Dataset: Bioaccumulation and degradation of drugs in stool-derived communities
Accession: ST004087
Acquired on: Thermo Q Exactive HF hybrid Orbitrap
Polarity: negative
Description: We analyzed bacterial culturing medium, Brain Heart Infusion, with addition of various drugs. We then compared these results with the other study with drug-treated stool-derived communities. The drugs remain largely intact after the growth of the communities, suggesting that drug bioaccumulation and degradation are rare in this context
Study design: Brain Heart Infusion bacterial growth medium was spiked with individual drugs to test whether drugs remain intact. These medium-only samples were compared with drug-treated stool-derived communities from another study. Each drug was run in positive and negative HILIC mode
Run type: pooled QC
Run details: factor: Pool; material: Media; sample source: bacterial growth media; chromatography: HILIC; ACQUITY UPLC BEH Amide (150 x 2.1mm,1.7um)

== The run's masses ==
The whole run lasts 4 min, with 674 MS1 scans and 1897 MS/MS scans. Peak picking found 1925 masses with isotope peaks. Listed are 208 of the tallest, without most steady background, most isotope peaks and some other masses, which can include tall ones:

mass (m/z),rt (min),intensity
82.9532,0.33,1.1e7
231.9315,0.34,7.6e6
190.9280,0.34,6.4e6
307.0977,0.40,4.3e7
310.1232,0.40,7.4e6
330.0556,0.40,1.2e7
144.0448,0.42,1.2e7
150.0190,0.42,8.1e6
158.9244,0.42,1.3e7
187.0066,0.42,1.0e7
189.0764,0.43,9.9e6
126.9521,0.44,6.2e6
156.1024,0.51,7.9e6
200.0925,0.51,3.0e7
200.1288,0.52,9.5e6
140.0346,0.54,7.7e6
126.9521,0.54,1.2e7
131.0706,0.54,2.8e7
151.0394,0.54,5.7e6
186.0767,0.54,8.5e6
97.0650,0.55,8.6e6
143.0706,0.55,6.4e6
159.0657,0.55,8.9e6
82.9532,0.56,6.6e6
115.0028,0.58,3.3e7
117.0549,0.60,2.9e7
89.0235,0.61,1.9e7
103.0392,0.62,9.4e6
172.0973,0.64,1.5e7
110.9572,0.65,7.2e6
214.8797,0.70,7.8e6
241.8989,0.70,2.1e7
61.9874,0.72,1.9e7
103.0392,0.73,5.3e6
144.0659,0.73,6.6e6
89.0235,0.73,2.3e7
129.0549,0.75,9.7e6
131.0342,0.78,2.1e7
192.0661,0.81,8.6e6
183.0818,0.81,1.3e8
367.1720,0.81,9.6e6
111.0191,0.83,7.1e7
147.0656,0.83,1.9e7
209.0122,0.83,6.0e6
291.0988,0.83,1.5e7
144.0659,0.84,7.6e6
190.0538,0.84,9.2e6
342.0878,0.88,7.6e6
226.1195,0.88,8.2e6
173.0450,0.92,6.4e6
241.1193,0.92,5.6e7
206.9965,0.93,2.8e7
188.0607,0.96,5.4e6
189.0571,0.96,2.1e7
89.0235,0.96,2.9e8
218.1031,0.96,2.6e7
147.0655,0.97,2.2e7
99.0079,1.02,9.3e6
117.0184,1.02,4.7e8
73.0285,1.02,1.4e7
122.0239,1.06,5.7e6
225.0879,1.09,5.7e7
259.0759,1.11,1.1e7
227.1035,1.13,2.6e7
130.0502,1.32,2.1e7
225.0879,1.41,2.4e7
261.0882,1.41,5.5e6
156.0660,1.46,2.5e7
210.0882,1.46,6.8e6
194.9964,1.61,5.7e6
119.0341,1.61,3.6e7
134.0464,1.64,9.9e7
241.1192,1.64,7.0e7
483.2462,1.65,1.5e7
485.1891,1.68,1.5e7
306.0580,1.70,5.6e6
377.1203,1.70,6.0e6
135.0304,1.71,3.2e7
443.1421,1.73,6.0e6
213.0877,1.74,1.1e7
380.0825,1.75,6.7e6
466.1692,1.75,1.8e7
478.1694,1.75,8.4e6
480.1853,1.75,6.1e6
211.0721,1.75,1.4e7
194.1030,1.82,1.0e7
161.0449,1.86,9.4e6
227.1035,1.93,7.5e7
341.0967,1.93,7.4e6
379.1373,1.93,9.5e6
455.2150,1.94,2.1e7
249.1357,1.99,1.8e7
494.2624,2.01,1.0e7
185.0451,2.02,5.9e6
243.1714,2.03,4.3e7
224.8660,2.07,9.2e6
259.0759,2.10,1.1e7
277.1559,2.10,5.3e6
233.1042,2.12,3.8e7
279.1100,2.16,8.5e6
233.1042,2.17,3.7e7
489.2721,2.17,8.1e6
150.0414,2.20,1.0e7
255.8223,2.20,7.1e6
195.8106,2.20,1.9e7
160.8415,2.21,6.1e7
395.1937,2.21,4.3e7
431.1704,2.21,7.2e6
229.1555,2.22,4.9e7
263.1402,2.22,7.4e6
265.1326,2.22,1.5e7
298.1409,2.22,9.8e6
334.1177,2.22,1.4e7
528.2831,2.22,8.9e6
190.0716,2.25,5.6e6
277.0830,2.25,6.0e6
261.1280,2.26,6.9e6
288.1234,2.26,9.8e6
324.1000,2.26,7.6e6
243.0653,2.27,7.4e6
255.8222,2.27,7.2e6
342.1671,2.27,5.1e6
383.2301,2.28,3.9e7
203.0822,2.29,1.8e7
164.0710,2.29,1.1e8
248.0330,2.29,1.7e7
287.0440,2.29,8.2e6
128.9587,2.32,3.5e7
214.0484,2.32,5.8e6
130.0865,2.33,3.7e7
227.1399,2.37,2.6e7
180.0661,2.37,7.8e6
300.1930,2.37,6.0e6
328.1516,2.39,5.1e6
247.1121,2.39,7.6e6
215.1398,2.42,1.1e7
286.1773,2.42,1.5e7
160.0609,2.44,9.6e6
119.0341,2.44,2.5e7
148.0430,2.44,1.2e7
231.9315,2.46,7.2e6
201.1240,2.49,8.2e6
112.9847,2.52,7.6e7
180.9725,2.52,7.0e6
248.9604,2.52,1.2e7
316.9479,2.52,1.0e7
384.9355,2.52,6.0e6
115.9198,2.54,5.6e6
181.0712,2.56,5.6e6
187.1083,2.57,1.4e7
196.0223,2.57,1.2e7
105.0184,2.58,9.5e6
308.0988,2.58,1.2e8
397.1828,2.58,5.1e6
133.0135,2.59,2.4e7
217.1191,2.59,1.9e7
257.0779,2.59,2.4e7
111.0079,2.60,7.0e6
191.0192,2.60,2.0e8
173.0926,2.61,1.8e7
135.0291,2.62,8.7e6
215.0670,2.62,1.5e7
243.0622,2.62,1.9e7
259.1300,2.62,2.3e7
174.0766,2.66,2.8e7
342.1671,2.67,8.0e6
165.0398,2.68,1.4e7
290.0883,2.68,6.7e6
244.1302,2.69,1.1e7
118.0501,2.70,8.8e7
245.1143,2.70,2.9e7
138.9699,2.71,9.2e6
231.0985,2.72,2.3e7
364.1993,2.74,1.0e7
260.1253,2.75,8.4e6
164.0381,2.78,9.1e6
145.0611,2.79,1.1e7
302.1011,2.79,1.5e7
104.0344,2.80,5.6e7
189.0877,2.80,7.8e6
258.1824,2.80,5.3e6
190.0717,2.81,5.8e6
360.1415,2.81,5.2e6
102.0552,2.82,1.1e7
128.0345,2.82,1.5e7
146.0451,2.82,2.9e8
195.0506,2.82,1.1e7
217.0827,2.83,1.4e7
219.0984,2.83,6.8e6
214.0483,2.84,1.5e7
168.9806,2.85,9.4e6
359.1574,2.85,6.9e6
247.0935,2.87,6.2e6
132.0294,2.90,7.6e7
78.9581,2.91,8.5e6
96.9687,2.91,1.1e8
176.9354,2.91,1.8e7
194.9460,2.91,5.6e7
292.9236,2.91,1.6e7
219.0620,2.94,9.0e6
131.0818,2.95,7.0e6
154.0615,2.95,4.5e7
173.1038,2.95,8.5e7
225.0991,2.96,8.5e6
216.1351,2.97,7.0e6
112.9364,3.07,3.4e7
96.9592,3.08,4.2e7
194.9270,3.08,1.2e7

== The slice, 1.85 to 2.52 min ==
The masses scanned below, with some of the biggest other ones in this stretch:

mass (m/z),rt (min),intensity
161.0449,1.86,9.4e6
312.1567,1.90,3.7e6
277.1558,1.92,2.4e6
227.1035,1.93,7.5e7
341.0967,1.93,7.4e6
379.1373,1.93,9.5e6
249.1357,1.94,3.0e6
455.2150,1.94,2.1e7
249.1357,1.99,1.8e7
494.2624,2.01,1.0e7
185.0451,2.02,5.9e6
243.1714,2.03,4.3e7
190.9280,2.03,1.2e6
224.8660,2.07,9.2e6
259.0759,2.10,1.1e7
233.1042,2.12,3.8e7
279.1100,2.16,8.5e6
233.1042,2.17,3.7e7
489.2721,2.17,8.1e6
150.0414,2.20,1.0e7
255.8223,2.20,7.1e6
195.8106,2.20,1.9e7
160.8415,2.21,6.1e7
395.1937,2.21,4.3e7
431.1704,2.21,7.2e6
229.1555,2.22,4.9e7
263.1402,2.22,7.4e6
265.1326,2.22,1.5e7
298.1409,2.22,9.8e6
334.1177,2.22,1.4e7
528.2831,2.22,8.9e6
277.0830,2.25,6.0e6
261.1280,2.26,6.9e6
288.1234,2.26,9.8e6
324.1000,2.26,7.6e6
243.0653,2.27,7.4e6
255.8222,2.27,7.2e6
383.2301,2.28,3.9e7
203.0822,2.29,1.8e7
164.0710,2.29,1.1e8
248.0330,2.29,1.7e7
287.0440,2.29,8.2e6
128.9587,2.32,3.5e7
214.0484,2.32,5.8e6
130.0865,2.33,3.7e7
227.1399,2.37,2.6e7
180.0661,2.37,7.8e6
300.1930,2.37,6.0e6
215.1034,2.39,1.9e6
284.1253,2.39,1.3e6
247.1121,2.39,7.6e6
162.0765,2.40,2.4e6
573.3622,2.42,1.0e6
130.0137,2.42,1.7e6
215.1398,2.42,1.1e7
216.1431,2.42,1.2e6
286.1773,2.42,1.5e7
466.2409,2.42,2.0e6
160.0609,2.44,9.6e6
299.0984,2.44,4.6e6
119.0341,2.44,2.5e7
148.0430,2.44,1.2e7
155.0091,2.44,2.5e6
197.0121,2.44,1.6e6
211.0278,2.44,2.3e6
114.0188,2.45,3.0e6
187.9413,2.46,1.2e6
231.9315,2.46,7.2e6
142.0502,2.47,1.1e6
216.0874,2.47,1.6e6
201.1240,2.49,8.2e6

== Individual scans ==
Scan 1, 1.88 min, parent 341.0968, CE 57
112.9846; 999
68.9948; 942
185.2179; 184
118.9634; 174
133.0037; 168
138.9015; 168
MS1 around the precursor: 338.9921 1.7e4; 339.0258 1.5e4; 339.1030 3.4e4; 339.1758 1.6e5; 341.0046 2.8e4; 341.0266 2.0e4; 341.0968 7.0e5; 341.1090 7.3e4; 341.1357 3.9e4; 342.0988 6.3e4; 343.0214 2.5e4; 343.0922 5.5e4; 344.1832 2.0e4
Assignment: Tentatively Pyroglutamylvaline, CC(C)C(NC(=O)C1CCC(=O)N1)C(=O)O or a related isomer (C10H16N2O4, [M+CF3COO]-). Class: Carboxylic acids and derivatives. Another ion of the same compound would help confirm this.
Annotated peaks:
  68.9948 = CF3-
  112.9846 = C2F3O2-

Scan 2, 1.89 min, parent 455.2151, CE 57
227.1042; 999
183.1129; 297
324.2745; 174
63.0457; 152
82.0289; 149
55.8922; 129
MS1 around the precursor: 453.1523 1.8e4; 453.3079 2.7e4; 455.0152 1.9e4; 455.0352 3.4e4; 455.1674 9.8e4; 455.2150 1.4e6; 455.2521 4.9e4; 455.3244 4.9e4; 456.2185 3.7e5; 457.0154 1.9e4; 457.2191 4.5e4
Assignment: Elutes with scan 1, and together they fit one molecule, C10H16N2O4, as [M+CF3COO]- there and [2M-H]- here. That would make the ion C20H31N4O8-.
Annotated peaks:
  63.0457 = C2H7O2-
  82.0289 = C4H4NO-
  183.1129 = C9H15N2O2-

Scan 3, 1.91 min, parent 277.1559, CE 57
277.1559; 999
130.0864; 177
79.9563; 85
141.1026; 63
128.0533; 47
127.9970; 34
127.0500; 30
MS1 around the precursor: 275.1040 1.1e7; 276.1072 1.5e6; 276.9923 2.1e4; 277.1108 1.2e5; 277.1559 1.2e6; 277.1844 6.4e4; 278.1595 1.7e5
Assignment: Tentatively H-Phe-Leu-OH, CC(C)CC(NC(=O)C(N)Cc1ccccc1)C(=O)O or a related isomer (C15H22N2O3, [M-H]-). Class: Carboxylic acids and derivatives.
Annotated peaks:
  127.0500 = C5H7N2O2-
  130.0864 = C6H12NO2-
  141.1026 = C7H13N2O-
  277.1559 = C15H21N2O3- precursor
Candidates for C15H22N2O3 [M-H]-, with the chance of each:
  H-Phe-Leu-OH, CC(C)CC(NC(=O)C(N)Cc1ccccc1)C(=O)O 0.29
  Phenylalanylisoleucine, CCC(C)C(NC(=O)C(N)Cc1ccccc1)C(=O)O 0.20
  not listed 0.51

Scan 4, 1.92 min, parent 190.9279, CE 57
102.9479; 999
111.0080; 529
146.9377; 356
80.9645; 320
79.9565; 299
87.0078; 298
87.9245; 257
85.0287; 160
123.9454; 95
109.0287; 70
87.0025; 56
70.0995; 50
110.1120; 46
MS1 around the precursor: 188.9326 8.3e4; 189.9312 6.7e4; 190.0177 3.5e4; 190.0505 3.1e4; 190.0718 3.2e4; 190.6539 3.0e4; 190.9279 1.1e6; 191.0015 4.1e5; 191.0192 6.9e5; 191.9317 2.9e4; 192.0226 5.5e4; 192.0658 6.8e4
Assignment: Reads as inorganic or metal-containing ion. The spectrum may be mixed.

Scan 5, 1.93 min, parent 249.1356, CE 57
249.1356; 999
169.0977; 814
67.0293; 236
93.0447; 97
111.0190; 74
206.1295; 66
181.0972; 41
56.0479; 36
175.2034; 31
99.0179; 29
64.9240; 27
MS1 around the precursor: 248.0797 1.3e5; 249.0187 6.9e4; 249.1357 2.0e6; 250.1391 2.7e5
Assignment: Tentatively Cyclo(histidyl-leucyl), CC(C)CC1NC(=O)C(Cc2cnc[nH]2)NC1=O or a related isomer (C12H18N4O2, [M-H]-). Class: Carboxylic acids and derivatives.
Annotated peaks:
  67.0293 = C3H3N2-
  93.0447 = C5H5N2-
  111.0190 = C4H3N2O2-
  169.0977 = C8H13N2O2- (C4H4N2 lost)
  181.0972 = C9H13N2O2- (C3H4N2 lost)
  206.1295 = C11H16N3O- (HNCO lost)
  249.1356 = C12H17N4O2- precursor

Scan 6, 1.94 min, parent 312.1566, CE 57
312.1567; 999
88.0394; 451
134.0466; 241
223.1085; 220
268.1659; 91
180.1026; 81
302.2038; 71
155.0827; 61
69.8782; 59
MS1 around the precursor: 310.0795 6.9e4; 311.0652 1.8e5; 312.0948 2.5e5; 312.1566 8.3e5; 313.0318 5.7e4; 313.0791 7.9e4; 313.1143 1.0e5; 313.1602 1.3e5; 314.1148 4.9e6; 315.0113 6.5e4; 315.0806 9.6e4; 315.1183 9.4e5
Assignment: Ion formula C14H22N3O5-; adduct and structure open. A better scan would help confirm this.
Annotated peaks:
  88.0394 = C3H6NO2-
  155.0827 = C7H11N2O2-
  180.1026 = C10H14NO2-
  223.1085 = C11H15N2O3- (C3H7NO2 lost)
  268.1659 = C13H22N3O3- (CO2 lost)
  312.1567 = C14H22N3O5- precursor

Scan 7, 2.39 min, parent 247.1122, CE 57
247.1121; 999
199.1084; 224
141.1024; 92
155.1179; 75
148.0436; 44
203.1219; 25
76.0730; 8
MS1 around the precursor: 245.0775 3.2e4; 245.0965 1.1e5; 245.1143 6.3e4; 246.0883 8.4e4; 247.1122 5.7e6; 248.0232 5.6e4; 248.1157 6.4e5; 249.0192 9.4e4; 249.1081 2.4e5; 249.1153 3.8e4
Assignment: Likely CSCCC(NC(=O)C(N)C(C)C)C(=O)O or a close isomer (C10H20N2O3S, [M-H]-). Class: Carboxylic acids and derivatives.
Annotated peaks:
  141.1024 = C7H13N2O-
  148.0436 = C5H10NO2S- (C5H9NO lost)
  155.1179 = C8H15N2O- (C2H4O2S lost)
  199.1084 = C9H15N2O3- (CH4S lost)
  203.1219 = C9H19N2OS- (CO2 lost)
  247.1121 = C10H19N2O3S- precursor

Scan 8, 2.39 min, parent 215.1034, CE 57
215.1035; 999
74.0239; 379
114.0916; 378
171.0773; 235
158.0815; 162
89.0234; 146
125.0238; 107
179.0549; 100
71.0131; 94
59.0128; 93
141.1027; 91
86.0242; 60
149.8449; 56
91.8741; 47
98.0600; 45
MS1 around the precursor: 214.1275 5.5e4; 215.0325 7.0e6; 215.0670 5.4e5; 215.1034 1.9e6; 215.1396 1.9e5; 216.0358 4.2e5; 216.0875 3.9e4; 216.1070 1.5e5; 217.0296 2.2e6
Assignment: Ion C9H15N2O4-, likely [M-H]- of C9H16N2O4; structure open. Class: Carboxylic acids and derivatives. The spectrum may be mixed.
Annotated peaks:
  59.0128 = C2H3O2-
  71.0131 = C3H3O2-
  74.0239 = C2H4NO2-
  86.0242 = C3H4NO2-
  89.0234 = C3H5O3-
  98.0600 = C5H8NO-
  114.0916 = C6H12NO-
  125.0238 = C6H5O3- (C3H10N2O lost)
  141.1027 = C7H13N2O- (C2H2O3 lost)
  158.0815 = C7H12NO3- (C2H3NO lost)
  171.0773 = C7H11N2O3- (C2H4O lost)
  215.1035 = C9H15N2O4- precursor

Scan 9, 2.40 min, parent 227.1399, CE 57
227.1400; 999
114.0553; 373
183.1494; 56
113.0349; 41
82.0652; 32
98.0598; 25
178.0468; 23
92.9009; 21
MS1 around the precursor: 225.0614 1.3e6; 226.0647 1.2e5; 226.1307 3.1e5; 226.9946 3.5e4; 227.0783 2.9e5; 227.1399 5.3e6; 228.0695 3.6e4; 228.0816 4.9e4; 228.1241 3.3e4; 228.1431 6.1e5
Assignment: Likely Leucylproline, CC(C)CC(N)C(=O)N1CCCC1C(=O)O or a close isomer (C11H20N2O3, [M-H]-). Class: Carboxylic acids and derivatives.
Annotated peaks:
  82.0652 = C5H8N-
  98.0598 = C5H8NO-
  113.0349 = C4H5N2O2-
  114.0553 = C5H8NO2-
  183.1494 = C10H19N2O- (CO2 lost)
  227.1400 = C11H19N2O3- precursor

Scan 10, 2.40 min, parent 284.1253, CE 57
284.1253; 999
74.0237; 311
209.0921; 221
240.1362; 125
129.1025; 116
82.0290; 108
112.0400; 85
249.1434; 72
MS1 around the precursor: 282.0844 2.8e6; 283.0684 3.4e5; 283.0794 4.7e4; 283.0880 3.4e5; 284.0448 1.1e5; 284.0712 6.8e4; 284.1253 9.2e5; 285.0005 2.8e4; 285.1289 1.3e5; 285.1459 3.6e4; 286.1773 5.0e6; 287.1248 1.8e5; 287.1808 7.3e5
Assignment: Ion C12H18N3O5-, likely [M-H]- of C12H19N3O5; structure open.
Annotated peaks:
  74.0237 = C2H4NO2-
  82.0290 = C4H4NO-
  112.0400 = C5H6NO2-
  129.1025 = C6H13N2O-
  209.0921 = C10H13N2O3- (C2H5NO2 lost)
  284.1253 = C12H18N3O5- precursor
Candidates for C12H19N3O5 [M-H]-, with the chance of each:
  CC(C)C(NC(=O)C1CCC(=O)N1)C(=O)NCC(=O)O (in silico) 0.20
  not listed 0.80

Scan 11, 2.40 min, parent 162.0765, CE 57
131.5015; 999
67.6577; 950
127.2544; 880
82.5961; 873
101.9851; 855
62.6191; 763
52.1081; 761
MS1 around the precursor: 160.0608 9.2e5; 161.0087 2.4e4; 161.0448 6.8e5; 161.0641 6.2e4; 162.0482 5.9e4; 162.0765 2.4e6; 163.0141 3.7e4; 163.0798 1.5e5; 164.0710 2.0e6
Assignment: Ion formula probably C6H12NO4-. Another ion of the same compound would help confirm this. Some main peaks are unassigned, so the spectrum may be mixed.

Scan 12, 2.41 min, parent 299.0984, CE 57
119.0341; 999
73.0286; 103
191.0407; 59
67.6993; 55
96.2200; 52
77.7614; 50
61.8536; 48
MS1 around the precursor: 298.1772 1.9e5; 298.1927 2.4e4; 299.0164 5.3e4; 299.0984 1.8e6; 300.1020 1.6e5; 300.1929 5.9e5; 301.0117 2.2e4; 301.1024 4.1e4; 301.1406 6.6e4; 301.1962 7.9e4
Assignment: Ion formula probably C10H19O10-.
Annotated peaks:
  73.0286 = C3H5O2-
  119.0341 = C4H7O4-

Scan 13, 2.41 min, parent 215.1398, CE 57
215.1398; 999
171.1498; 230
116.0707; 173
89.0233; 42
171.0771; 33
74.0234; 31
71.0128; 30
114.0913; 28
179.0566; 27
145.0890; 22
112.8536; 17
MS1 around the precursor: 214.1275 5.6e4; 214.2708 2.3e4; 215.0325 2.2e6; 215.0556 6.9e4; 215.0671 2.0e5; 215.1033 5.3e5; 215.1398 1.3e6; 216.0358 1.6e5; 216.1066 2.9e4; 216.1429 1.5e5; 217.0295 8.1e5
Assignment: Tentatively Valylvaline, CC(C)C(N)C(=O)NC(C(=O)O)C(C)C or a related isomer (C10H20N2O3, [M-H]-). Class: Carboxylic acids and derivatives. The spectrum may be mixed.
Annotated peaks:
  71.0128 = C3H3O2-
  74.0234 = C2H4NO2-
  89.0233 = C3H5O3-
  114.0913 = C6H12NO-
  116.0707 = C5H10NO2- (C5H9NO lost)
  171.0771 = C7H11N2O3- (C3H8 lost)
  171.1498 = C9H19N2O- (CO2 lost)
  215.1398 = C10H19N2O3- precursor

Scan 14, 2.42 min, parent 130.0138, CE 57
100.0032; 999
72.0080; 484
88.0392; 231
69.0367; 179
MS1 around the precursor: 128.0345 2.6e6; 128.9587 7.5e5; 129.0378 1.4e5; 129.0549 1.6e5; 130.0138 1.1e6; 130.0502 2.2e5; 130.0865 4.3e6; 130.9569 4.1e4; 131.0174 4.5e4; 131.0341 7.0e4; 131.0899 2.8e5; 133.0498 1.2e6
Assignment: Ion C4H4NO4-, likely [M-H]- of C4H5NO4; structure open. The spectrum may be mixed.
Annotated peaks:
  72.0080 = C2H2NO2- (C2H2O2 lost)
  100.0032 = C3H2NO3- (CH2O lost)

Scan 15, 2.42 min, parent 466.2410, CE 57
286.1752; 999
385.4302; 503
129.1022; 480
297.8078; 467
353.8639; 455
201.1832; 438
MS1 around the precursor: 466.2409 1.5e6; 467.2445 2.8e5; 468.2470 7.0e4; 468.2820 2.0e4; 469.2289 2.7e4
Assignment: Ion formula probably C17H41NO11P-. Another ion of the same compound would help confirm this. Some main peaks are unassigned, so the spectrum may be mixed.

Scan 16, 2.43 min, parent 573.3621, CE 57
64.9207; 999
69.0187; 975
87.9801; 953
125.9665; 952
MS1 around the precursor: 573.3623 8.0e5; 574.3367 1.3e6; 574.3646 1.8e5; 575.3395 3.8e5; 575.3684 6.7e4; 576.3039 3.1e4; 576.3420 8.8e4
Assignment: Ion formula C26H49N6O8-; adduct and structure open. Another ion of the same compound would help confirm this. Some main peaks are unassigned, so the spectrum may be mixed.

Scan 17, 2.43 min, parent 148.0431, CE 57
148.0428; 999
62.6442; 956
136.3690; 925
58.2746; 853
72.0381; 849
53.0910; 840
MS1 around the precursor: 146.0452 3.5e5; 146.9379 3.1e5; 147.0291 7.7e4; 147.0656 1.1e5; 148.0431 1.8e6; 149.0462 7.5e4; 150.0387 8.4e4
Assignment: Ion formula probably C5H10NO2S-. A better scan would help confirm this. Some main peaks are unassigned, so the spectrum may be mixed.

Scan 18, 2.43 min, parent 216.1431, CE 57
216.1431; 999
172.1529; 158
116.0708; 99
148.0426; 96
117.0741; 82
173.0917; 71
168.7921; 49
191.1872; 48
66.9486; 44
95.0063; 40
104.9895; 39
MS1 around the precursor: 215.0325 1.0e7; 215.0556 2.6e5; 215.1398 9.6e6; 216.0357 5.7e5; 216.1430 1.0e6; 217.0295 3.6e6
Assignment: Ion formula C10H19N2O3-; adduct and structure open. The selected precursor is its M+1 isotope peak.

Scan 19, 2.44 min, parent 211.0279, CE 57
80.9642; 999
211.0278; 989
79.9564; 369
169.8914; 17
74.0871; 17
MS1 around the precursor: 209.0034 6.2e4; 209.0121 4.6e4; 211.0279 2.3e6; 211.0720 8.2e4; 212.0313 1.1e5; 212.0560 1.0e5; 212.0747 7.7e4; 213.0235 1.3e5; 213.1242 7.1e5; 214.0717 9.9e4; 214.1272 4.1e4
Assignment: Ion C6H11O6S-, likely [M-H]- of C6H12O6S; structure open.
Annotated peaks:
  80.9642 = HO3S-
  211.0278 = C6H11O6S- precursor

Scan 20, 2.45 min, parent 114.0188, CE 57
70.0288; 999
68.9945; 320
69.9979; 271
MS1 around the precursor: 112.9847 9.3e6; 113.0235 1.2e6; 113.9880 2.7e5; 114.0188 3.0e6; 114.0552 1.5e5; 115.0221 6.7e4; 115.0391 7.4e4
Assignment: Ion C4H4NO3-, likely [M-H]- of C4H5NO3; structure open.
Annotated peaks:
  70.0288 = C3H4NO- (CO2 lost)
Candidates for C4H5NO3 [M-H]-, with the chance of each:
  Maleamic acid, NC(=O)C=CC(=O)O 0.37
  4-hydroxyiminobut-2-enoic acid, O=C(O)C=CC=NO 0.05
  4-oxoazetidine-2-carboxylic acid, O=C1CC(C(=O)O)N1 0.05
  not listed 0.53

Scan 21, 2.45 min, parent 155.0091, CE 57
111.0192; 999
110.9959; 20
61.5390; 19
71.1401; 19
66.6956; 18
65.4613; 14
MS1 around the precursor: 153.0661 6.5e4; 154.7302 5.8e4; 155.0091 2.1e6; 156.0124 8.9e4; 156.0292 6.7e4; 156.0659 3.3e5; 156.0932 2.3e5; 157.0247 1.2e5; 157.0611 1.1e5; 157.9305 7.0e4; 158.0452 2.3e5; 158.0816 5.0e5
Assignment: Ion C5H3N2O4-, likely [M-H]- of C5H4N2O4; structure open.
Annotated peaks:
  111.0192 = C4H3N2O2- (CO2 lost)
Candidates for C5H4N2O4 [M-H]-, with the chance of each:
  Orotic acid, O=C(O)c1cc(O)nc(O)n1 0.36
  not listed 0.64

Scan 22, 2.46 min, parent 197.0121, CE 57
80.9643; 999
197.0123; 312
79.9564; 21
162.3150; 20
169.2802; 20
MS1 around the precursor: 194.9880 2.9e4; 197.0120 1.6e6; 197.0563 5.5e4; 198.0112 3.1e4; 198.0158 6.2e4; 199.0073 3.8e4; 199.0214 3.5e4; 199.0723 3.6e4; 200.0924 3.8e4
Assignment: Ion C5H9O6S-, likely [M-H]- of C5H10O6S; structure open.
Annotated peaks:
  80.9643 = HO3S-
  197.0123 = C5H9O6S- precursor

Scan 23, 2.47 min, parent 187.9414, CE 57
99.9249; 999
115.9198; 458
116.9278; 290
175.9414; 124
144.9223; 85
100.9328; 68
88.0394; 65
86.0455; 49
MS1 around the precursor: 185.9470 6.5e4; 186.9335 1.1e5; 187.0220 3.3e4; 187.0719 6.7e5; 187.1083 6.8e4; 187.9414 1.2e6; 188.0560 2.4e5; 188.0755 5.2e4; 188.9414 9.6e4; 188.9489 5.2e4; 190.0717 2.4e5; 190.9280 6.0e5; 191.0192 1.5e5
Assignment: Reads as inorganic or metal-containing ion.

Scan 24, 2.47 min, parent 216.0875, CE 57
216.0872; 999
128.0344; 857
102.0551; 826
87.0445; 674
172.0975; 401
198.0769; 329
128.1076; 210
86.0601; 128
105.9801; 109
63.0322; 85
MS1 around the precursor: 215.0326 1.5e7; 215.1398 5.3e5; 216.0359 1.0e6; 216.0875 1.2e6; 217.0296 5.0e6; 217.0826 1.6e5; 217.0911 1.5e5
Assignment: Likely 2-(butanoylamino)pentanedioic acid, CCCC(=O)NC(CCC(=O)O)C(=O)O (C9H15NO5, [M-H]-). Class: Carboxylic acids and derivatives.
Annotated peaks:
  86.0601 = C4H8NO- from *NC(=O)CCC
  87.0445 = C4H7O2-
  102.0551 = C4H8NO2-
  128.0344 = C5H6NO3- (C4H8O2 lost)
  128.1076 = C7H14NO- (C2O4 lost)
  172.0975 = C8H14NO3- (CO2 lost)
  198.0769 = C9H12NO4- (H2O lost)
  216.0872 = C9H14NO5- precursor
Candidates for C9H15NO5 [M-H]-, with the chance of each:
  2-(butanoylamino)pentanedioic acid, CCCC(=O)NC(CCC(=O)O)C(=O)O 0.72
  2-(2-methylpropanoylamino)pentanedioic acid, CC(C)C(=O)NC(CCC(=O)O)C(=O)O (in silico) 0.05
  not listed 0.23

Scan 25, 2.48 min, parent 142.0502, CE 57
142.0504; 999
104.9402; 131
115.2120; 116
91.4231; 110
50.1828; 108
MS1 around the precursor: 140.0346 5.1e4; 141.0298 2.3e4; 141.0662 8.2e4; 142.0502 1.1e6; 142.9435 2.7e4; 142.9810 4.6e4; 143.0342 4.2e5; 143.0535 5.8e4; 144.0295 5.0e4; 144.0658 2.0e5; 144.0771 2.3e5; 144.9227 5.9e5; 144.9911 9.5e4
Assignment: Ion formula probably C6H8NO3-. Another ion of the same compound would help confirm this.

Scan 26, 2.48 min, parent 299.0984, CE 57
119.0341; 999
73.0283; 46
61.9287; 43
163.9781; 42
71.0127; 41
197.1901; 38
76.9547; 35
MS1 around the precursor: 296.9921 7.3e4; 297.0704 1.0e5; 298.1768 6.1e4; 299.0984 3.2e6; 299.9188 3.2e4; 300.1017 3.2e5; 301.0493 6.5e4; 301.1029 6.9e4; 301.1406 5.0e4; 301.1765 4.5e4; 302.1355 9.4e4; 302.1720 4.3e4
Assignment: Ion formula probably C10H19O10-. Another ion of the same compound would help confirm this.
Annotated peaks:
  71.0127 = C3H3O2-
  73.0283 = C3H5O2-
  119.0341 = C4H7O4-

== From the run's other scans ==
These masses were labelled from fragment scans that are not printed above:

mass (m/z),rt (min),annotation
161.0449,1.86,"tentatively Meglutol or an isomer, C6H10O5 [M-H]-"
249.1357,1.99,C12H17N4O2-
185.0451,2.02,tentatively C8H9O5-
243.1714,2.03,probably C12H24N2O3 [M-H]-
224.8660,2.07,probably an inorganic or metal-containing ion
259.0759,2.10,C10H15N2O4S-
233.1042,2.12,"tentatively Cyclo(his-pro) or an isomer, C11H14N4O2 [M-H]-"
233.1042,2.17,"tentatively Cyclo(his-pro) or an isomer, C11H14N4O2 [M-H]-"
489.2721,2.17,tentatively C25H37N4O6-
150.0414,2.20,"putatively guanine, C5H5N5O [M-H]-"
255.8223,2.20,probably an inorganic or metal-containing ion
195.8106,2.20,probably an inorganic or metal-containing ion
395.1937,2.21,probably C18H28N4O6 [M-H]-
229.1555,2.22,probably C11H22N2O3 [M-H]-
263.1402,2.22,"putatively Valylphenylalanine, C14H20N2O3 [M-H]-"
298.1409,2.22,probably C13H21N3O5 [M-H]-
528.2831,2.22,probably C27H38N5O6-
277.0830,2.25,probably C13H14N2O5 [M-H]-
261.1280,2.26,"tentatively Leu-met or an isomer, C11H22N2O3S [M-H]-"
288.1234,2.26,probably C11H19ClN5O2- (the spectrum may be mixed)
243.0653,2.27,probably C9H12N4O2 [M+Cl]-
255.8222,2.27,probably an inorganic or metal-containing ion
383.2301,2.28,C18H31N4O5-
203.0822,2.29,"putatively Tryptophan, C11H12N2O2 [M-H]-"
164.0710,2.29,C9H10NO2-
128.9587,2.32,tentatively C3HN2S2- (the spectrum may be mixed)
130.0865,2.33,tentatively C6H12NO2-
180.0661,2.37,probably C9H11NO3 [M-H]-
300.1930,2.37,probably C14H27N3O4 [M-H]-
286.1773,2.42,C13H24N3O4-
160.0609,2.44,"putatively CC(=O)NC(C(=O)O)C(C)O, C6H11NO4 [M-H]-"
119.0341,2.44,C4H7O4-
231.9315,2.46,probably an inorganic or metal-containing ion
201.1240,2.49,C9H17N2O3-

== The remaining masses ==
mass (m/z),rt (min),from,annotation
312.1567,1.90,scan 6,probably C14H22N3O5-
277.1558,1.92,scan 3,"tentatively H-Phe-Leu-OH or an isomer, C15H22N2O3 [M-H]-"
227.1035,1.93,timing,probably [M-H]- of the molecule that gives 341.0967 (tentatively Pyroglutamylvaline or an isomer)
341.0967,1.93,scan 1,"tentatively Pyroglutamylvaline or an isomer, C10H16N2O4 [M+CF3COO]-"
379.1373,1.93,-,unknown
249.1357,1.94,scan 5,"tentatively Cyclo(histidyl-leucyl) or an isomer, C12H18N4O2 [M-H]-"
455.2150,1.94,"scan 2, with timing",probably [2M-H]- of the molecule that gives 341.0967 (tentatively Pyroglutamylvaline or an isomer)
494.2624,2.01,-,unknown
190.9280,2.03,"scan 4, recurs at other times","probably an inorganic or metal-containing ion (perhaps background, or a peak's tail)"
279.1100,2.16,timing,probably [M+HCOO]- of the molecule that gives 233.1042 (tentatively Cyclo(his-pro) or an isomer)
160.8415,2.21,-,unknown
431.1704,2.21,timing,probably [M+Cl]- of the molecule that gives 395.1937 (C18H28N4O6)
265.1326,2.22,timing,probably [M+Cl]- of the molecule that gives 229.1555 (C11H22N2O3)
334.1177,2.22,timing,probably [M+Cl]- of the molecule that gives 298.1409 (C13H21N3O5)
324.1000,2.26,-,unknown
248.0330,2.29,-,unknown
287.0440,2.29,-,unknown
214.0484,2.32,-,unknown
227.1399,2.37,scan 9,"likely Leucylproline or an isomer, C11H20N2O3 [M-H]-"
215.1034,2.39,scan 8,probably C9H16N2O4 [M-H]- (the spectrum may be mixed)
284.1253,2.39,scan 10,probably C12H19N3O5 [M-H]-
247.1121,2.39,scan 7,"likely CSCCC(NC(=O)C(N)C(C)C)C(=O)O or an isomer, C10H20N2O3S [M-H]-"
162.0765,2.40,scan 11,tentatively C6H12NO4- (the spectrum may be mixed)
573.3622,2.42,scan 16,probably C26H49N6O8- (the spectrum may be mixed)
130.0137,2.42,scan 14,probably C4H5NO4 [M-H]- (the spectrum may be mixed)
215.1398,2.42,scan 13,"tentatively Valylvaline or an isomer, C10H20N2O3 [M-H]- (the spectrum may be mixed)"
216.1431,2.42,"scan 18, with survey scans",probably an isotope peak of 215.1398
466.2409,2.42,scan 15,tentatively C17H41NO11P- (the spectrum may be mixed)
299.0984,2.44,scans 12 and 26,tentatively C10H19O10-
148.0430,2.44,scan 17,tentatively C5H10NO2S- (the spectrum may be mixed)
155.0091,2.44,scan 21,probably C5H4N2O4 [M-H]-
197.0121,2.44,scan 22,probably C5H10O6S [M-H]-
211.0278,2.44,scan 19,probably C6H12O6S [M-H]-
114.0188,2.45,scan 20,probably C4H5NO3 [M-H]-
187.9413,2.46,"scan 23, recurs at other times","probably an inorganic or metal-containing ion (perhaps background, or a peak's tail)"
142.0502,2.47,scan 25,tentatively C6H8NO3-
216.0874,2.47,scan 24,"likely 2-(butanoylamino)pentanedioic acid, C9H15NO5 [M-H]-"

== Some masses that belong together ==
- At 1.93 min, 3 masses probably come from one molecule, tentatively Pyroglutamylvaline or an isomer (C10H16N2O4): 341.0967 [M+CF3COO]-, 227.1035 [M-H]- and 455.2150 [2M-H]-.
- At 2.17 min, 2 masses probably come from one molecule, tentatively Cyclo(his-pro) or an isomer (C11H14N4O2): 233.1042 [M-H]- and 279.1100 [M+HCOO]-.
- At 2.21 min, 2 masses probably come from one molecule, C18H28N4O6: 395.1937 [M-H]- and 431.1704 [M+Cl]-.
- At 2.22 min, 2 masses probably come from one molecule, C11H22N2O3: 229.1555 [M-H]- and 265.1326 [M+Cl]-.
- At 2.22 min, 2 masses probably come from one molecule, C13H21N3O5: 298.1409 [M-H]- and 334.1177 [M+Cl]-.